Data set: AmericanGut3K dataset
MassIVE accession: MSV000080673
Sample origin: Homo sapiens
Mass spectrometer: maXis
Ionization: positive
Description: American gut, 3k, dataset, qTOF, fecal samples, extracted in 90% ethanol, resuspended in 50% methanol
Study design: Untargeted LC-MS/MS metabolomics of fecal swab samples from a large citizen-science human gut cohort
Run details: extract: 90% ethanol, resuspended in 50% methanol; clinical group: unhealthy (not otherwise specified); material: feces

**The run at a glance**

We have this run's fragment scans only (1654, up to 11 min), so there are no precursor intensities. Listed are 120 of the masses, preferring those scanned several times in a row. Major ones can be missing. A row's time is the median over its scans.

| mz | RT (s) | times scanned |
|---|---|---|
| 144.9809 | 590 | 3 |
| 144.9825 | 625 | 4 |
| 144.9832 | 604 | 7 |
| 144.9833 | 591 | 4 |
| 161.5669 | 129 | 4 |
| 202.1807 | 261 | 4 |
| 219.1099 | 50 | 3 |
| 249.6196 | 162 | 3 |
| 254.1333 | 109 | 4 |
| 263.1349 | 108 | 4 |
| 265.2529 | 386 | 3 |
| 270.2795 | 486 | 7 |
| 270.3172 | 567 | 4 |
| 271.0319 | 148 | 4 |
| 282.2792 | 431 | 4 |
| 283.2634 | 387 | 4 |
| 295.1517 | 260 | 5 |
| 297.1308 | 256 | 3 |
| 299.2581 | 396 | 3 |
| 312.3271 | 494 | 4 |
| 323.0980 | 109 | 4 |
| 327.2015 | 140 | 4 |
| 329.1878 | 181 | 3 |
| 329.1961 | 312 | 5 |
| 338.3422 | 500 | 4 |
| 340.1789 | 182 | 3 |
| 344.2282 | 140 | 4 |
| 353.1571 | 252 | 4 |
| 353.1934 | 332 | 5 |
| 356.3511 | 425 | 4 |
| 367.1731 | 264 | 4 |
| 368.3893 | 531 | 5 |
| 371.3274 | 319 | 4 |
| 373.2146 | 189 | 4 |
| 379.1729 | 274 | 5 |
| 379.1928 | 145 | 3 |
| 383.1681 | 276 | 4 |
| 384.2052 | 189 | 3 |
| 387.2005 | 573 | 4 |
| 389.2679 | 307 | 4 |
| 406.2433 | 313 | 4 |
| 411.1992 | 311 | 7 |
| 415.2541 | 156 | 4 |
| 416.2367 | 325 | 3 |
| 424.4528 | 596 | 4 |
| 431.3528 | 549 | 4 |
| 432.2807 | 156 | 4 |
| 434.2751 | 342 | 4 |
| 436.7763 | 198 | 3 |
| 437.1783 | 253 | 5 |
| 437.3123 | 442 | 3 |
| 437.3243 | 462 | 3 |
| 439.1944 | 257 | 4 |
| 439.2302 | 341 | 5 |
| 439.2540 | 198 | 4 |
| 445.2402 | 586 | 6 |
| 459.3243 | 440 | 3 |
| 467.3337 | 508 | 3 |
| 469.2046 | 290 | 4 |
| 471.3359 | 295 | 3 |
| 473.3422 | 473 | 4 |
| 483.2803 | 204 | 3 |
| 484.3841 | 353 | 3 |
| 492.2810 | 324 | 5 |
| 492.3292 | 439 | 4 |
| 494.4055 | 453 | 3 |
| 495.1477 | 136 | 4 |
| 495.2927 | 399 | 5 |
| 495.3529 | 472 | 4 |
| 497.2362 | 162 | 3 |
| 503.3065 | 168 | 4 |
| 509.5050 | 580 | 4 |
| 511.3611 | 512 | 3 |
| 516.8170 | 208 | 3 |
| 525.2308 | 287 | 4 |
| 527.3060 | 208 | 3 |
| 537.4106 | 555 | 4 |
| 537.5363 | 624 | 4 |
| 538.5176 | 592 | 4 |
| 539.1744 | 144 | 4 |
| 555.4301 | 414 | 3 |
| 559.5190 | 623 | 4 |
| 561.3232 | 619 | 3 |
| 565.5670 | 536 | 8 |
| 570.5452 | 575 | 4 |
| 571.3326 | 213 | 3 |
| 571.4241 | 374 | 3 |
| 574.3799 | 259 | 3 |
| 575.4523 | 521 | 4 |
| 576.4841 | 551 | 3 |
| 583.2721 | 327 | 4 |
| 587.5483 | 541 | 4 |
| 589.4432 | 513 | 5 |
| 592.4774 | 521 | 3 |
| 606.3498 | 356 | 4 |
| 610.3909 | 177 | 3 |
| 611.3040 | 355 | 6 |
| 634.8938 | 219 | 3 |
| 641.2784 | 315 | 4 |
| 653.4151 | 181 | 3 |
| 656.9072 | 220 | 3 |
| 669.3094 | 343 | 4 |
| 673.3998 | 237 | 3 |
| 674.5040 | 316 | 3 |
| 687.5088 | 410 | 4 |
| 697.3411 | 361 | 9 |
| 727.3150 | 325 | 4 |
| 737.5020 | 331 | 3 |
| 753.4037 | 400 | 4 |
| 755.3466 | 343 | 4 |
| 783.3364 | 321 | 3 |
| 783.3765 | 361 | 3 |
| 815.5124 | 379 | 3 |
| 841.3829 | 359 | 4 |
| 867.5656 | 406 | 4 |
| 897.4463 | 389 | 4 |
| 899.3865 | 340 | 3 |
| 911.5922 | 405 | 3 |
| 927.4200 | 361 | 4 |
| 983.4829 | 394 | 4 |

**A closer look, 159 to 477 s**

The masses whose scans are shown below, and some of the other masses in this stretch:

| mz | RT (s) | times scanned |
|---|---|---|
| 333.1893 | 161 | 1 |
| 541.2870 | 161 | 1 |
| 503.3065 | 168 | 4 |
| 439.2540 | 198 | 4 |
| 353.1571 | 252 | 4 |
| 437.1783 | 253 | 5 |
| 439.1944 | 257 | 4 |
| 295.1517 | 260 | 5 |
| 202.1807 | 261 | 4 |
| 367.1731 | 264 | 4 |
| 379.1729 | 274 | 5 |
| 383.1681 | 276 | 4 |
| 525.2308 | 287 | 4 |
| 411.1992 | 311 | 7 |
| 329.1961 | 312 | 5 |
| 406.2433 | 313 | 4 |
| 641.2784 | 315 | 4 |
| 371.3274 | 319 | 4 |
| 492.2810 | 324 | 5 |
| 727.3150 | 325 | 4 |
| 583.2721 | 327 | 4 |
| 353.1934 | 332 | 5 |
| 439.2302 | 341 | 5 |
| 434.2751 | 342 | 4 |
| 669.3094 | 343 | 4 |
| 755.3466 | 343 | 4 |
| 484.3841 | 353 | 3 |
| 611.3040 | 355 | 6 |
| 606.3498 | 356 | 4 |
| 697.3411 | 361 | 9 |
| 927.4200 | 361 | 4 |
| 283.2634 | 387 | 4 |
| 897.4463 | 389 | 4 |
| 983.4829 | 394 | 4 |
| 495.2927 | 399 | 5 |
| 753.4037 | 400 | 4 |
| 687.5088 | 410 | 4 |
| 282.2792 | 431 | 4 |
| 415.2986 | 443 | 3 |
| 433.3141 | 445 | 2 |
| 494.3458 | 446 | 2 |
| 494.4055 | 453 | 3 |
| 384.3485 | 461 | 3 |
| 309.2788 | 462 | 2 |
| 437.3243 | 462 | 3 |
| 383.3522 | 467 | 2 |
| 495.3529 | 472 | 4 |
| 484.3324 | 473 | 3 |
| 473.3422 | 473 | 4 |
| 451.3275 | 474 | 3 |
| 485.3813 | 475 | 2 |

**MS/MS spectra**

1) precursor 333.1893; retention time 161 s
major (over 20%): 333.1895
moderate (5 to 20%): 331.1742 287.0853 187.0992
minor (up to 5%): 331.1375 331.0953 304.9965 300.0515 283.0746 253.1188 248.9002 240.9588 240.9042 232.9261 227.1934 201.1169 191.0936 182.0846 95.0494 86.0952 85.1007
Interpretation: Low-mass fragments fit 95.0494 C6H7O+, 85.1007 C6H13+. No confident formula. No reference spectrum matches.

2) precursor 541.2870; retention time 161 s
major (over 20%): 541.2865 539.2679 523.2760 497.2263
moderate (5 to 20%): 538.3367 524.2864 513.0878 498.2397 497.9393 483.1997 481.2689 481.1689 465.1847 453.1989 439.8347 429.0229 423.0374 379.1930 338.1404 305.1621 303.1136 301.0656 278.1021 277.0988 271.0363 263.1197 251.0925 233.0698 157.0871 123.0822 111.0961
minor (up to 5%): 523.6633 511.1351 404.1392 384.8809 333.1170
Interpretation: Precursor loses H2O to 523.2760. Ranked ion formulas (unconfirmed): C25H41N4O9+ 0.19. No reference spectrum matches.

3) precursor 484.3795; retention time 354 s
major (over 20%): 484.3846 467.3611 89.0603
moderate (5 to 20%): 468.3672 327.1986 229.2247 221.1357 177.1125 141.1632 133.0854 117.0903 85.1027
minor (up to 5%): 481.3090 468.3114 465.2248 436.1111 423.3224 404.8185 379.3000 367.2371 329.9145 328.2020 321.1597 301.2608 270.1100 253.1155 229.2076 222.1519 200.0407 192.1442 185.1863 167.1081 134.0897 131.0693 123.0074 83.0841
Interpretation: Low-mass fragments fit 141.1632 C10H21+, 89.0603 C4H9O2+. No confident formula. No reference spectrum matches.

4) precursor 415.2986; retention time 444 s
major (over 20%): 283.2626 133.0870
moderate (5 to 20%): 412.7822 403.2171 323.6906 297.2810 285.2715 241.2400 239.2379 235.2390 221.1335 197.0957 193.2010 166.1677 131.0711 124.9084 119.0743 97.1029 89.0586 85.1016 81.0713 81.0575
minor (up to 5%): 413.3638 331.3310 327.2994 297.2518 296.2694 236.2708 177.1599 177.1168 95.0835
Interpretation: Low-mass fragments fit 89.0586 C4H9O2+, 85.1016 C6H13+. No confident formula. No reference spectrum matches.

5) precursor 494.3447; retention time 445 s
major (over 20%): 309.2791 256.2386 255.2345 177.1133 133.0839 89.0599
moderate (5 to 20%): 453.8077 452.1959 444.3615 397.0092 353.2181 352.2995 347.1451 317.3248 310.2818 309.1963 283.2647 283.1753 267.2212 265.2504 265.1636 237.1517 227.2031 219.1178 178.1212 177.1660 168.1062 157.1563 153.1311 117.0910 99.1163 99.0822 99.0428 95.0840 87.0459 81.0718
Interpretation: Best ion formula, uncertain: C26H49NNaO6+.
Fragment ions: m/z 352.2995 C25H38N+; m/z 309.2791 C20H37O2+; m/z 265.1636 C12H25O6+; m/z 219.1178 C17H15+; m/z 178.1212 C11H16NO+; m/z 117.0910 C6H13O2+; m/z 99.1163 C7H15+

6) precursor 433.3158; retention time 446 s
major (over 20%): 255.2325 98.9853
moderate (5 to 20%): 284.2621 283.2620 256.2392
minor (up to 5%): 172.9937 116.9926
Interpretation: Ranked ion formulas (unconfirmed): C23H45O7+ 0.20. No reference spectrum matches.

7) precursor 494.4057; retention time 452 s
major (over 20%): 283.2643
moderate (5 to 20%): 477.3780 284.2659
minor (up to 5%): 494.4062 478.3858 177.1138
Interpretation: The ion is C26H56NO7+. Much of the strong signal is not assigned to this ion.

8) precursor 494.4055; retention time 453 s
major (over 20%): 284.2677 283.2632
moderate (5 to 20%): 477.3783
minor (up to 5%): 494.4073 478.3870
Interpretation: The ion is C26H56NO7+. Much of the strong signal is not assigned to this ion.

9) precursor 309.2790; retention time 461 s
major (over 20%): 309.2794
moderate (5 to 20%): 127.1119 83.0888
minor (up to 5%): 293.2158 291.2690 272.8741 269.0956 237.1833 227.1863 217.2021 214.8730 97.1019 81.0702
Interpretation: C20H37O2+; most likely C20H36O2 as [M+H]+. No structure assigned.

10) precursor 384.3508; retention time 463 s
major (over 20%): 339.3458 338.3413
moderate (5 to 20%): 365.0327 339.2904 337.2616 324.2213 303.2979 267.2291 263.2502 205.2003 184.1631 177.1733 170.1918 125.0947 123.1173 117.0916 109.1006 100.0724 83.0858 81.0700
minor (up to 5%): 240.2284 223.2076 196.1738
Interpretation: Low-mass fragments fit 123.1173 C9H15+, 117.0916 C6H13O2+, 109.1006 C8H13+, 83.0858 C6H11+, 81.0700 C6H9+. No confident formula. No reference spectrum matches.

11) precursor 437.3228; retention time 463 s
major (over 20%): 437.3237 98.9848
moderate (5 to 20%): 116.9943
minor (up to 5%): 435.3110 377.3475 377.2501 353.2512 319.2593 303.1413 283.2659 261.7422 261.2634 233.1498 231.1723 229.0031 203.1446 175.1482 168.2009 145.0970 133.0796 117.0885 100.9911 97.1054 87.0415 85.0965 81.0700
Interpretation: Best ion formula, uncertain: C24H46NaO5+. Another ion of the same compound would help confirm this.
Fragment ions: m/z 437.3237 C24H46NaO5+ (precursor); m/z 319.2593 C19H36NaO2+; m/z 233.1498 C13H22NaO2+; m/z 231.1723 C14H24NaO+; m/z 175.1482 C13H19+; m/z 81.0700 C6H9+

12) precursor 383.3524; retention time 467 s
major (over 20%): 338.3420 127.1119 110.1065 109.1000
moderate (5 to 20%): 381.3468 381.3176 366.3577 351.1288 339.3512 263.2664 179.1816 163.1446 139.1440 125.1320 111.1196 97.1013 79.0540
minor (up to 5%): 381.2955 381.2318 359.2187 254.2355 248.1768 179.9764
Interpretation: The ion is C24H47O3+. A better scan would help confirm this.
Fragment ions: m/z 127.1119 C8H15O+; m/z 125.1320 C9H17+; m/z 109.1000 C8H13+; m/z 97.1013 C7H13+; m/z 79.0540 C6H7+

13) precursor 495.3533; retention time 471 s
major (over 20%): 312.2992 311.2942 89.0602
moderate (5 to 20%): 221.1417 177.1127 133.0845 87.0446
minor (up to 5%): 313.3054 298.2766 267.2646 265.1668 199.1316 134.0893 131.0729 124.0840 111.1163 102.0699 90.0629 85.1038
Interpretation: Best ion formula, uncertain: C24H52N2O6P+. A better scan would help confirm this.
Fragment ions: m/z 311.2942 C20H39O2+; m/z 87.0446 C4H7O2+

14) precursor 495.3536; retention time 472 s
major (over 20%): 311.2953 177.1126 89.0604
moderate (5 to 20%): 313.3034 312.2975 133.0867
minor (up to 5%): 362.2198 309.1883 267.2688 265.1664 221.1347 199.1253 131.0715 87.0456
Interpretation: Best ion formula, uncertain: C24H52N2O6P+. A better scan would help confirm this.
Fragment ions: m/z 311.2953 C20H39O2+

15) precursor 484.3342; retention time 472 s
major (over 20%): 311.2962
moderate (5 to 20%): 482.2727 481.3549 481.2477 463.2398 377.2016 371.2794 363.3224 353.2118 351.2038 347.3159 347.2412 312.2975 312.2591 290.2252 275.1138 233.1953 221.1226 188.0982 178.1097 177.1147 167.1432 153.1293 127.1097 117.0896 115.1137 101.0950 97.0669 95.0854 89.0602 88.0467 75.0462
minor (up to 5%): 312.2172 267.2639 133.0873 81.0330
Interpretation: Low-mass fragments fit 167.1432 C11H19O+, 95.0854 C7H11+, 89.0602 C4H9O2+. No confident formula. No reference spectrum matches.

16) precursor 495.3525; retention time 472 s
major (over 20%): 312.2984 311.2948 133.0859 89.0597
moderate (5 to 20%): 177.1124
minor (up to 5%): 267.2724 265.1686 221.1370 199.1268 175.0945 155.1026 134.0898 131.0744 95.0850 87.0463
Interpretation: Best ion formula, uncertain: C24H52N2O6P+. A better scan would help confirm this.
Fragment ions: m/z 311.2948 C20H39O2+

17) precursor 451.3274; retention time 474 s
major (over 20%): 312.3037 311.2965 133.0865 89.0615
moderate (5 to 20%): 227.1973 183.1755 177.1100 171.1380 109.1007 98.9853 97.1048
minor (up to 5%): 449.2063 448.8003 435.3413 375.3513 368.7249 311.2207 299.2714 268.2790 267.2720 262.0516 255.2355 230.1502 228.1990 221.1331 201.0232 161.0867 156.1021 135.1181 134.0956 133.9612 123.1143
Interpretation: Low-mass fragments fit 171.1380 C10H19O2+, 109.1007 C8H13+. No confident formula. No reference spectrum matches.

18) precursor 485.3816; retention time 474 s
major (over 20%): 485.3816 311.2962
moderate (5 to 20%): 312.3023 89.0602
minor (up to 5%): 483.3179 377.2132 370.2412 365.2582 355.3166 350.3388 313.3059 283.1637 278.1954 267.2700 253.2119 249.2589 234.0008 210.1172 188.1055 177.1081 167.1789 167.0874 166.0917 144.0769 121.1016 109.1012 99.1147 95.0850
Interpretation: Best ion formula, uncertain: C28H53O6+. A better scan would help confirm this.

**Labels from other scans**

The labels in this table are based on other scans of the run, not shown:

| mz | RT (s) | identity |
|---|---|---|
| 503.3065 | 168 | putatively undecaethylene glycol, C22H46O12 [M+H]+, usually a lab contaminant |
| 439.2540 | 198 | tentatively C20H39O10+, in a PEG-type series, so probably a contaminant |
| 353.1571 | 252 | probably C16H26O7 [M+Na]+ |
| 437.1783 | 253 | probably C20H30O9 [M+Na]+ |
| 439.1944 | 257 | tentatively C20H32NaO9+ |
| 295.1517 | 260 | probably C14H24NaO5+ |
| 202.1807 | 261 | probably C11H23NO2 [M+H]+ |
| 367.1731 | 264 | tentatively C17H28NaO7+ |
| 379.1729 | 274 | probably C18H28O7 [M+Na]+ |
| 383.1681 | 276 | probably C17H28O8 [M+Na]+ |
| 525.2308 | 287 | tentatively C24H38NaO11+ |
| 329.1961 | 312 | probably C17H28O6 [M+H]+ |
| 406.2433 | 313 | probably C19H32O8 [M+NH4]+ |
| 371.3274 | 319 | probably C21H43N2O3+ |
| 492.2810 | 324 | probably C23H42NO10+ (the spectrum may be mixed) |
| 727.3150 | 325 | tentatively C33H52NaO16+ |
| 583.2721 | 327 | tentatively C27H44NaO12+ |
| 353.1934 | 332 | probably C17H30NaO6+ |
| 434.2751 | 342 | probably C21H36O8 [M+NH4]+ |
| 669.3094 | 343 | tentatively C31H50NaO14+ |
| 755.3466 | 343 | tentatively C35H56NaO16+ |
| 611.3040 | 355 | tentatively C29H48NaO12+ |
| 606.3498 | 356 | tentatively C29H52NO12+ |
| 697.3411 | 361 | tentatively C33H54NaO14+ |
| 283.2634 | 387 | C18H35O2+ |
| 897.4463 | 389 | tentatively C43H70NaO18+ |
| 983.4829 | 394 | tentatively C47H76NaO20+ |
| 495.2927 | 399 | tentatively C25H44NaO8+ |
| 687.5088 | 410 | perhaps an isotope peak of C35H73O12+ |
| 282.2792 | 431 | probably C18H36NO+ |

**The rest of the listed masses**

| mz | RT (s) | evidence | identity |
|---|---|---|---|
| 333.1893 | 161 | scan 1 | no label |
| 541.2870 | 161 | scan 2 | no label |
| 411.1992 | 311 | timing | probably [M+Na]+ of the molecule that gives 406.2433 (C19H32O8) |
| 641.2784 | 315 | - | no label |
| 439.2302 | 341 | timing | probably [M+Na]+ of the molecule that gives 434.2751 (C21H36O8) |
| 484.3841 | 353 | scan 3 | no label |
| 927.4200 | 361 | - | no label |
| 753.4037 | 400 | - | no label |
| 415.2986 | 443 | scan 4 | no label |
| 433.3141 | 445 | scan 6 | no label |
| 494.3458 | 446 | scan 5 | tentatively C26H49NNaO6+ |
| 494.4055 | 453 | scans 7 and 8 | probably C26H56NO7+ (the spectrum may be mixed) |
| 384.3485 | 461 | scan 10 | no label |
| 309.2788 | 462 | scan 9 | probably C20H36O2 [M+H]+ |
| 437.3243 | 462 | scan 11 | tentatively C24H46NaO5+ |
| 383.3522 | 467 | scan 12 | probably C24H47O3+ |
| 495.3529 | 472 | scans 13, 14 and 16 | tentatively C24H52N2O6P+ |
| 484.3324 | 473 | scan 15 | no label |
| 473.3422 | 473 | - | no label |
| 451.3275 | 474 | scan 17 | no label |
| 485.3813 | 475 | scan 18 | tentatively C28H53O6+ |

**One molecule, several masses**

- At 313 s, 2 masses probably come from one molecule, C19H32O8: 406.2433 [M+NH4]+ and 411.1992 [M+Na]+.
- At 342 s, 2 masses probably come from one molecule, C21H36O8: 434.2751 [M+NH4]+ and 439.2302 [M+Na]+.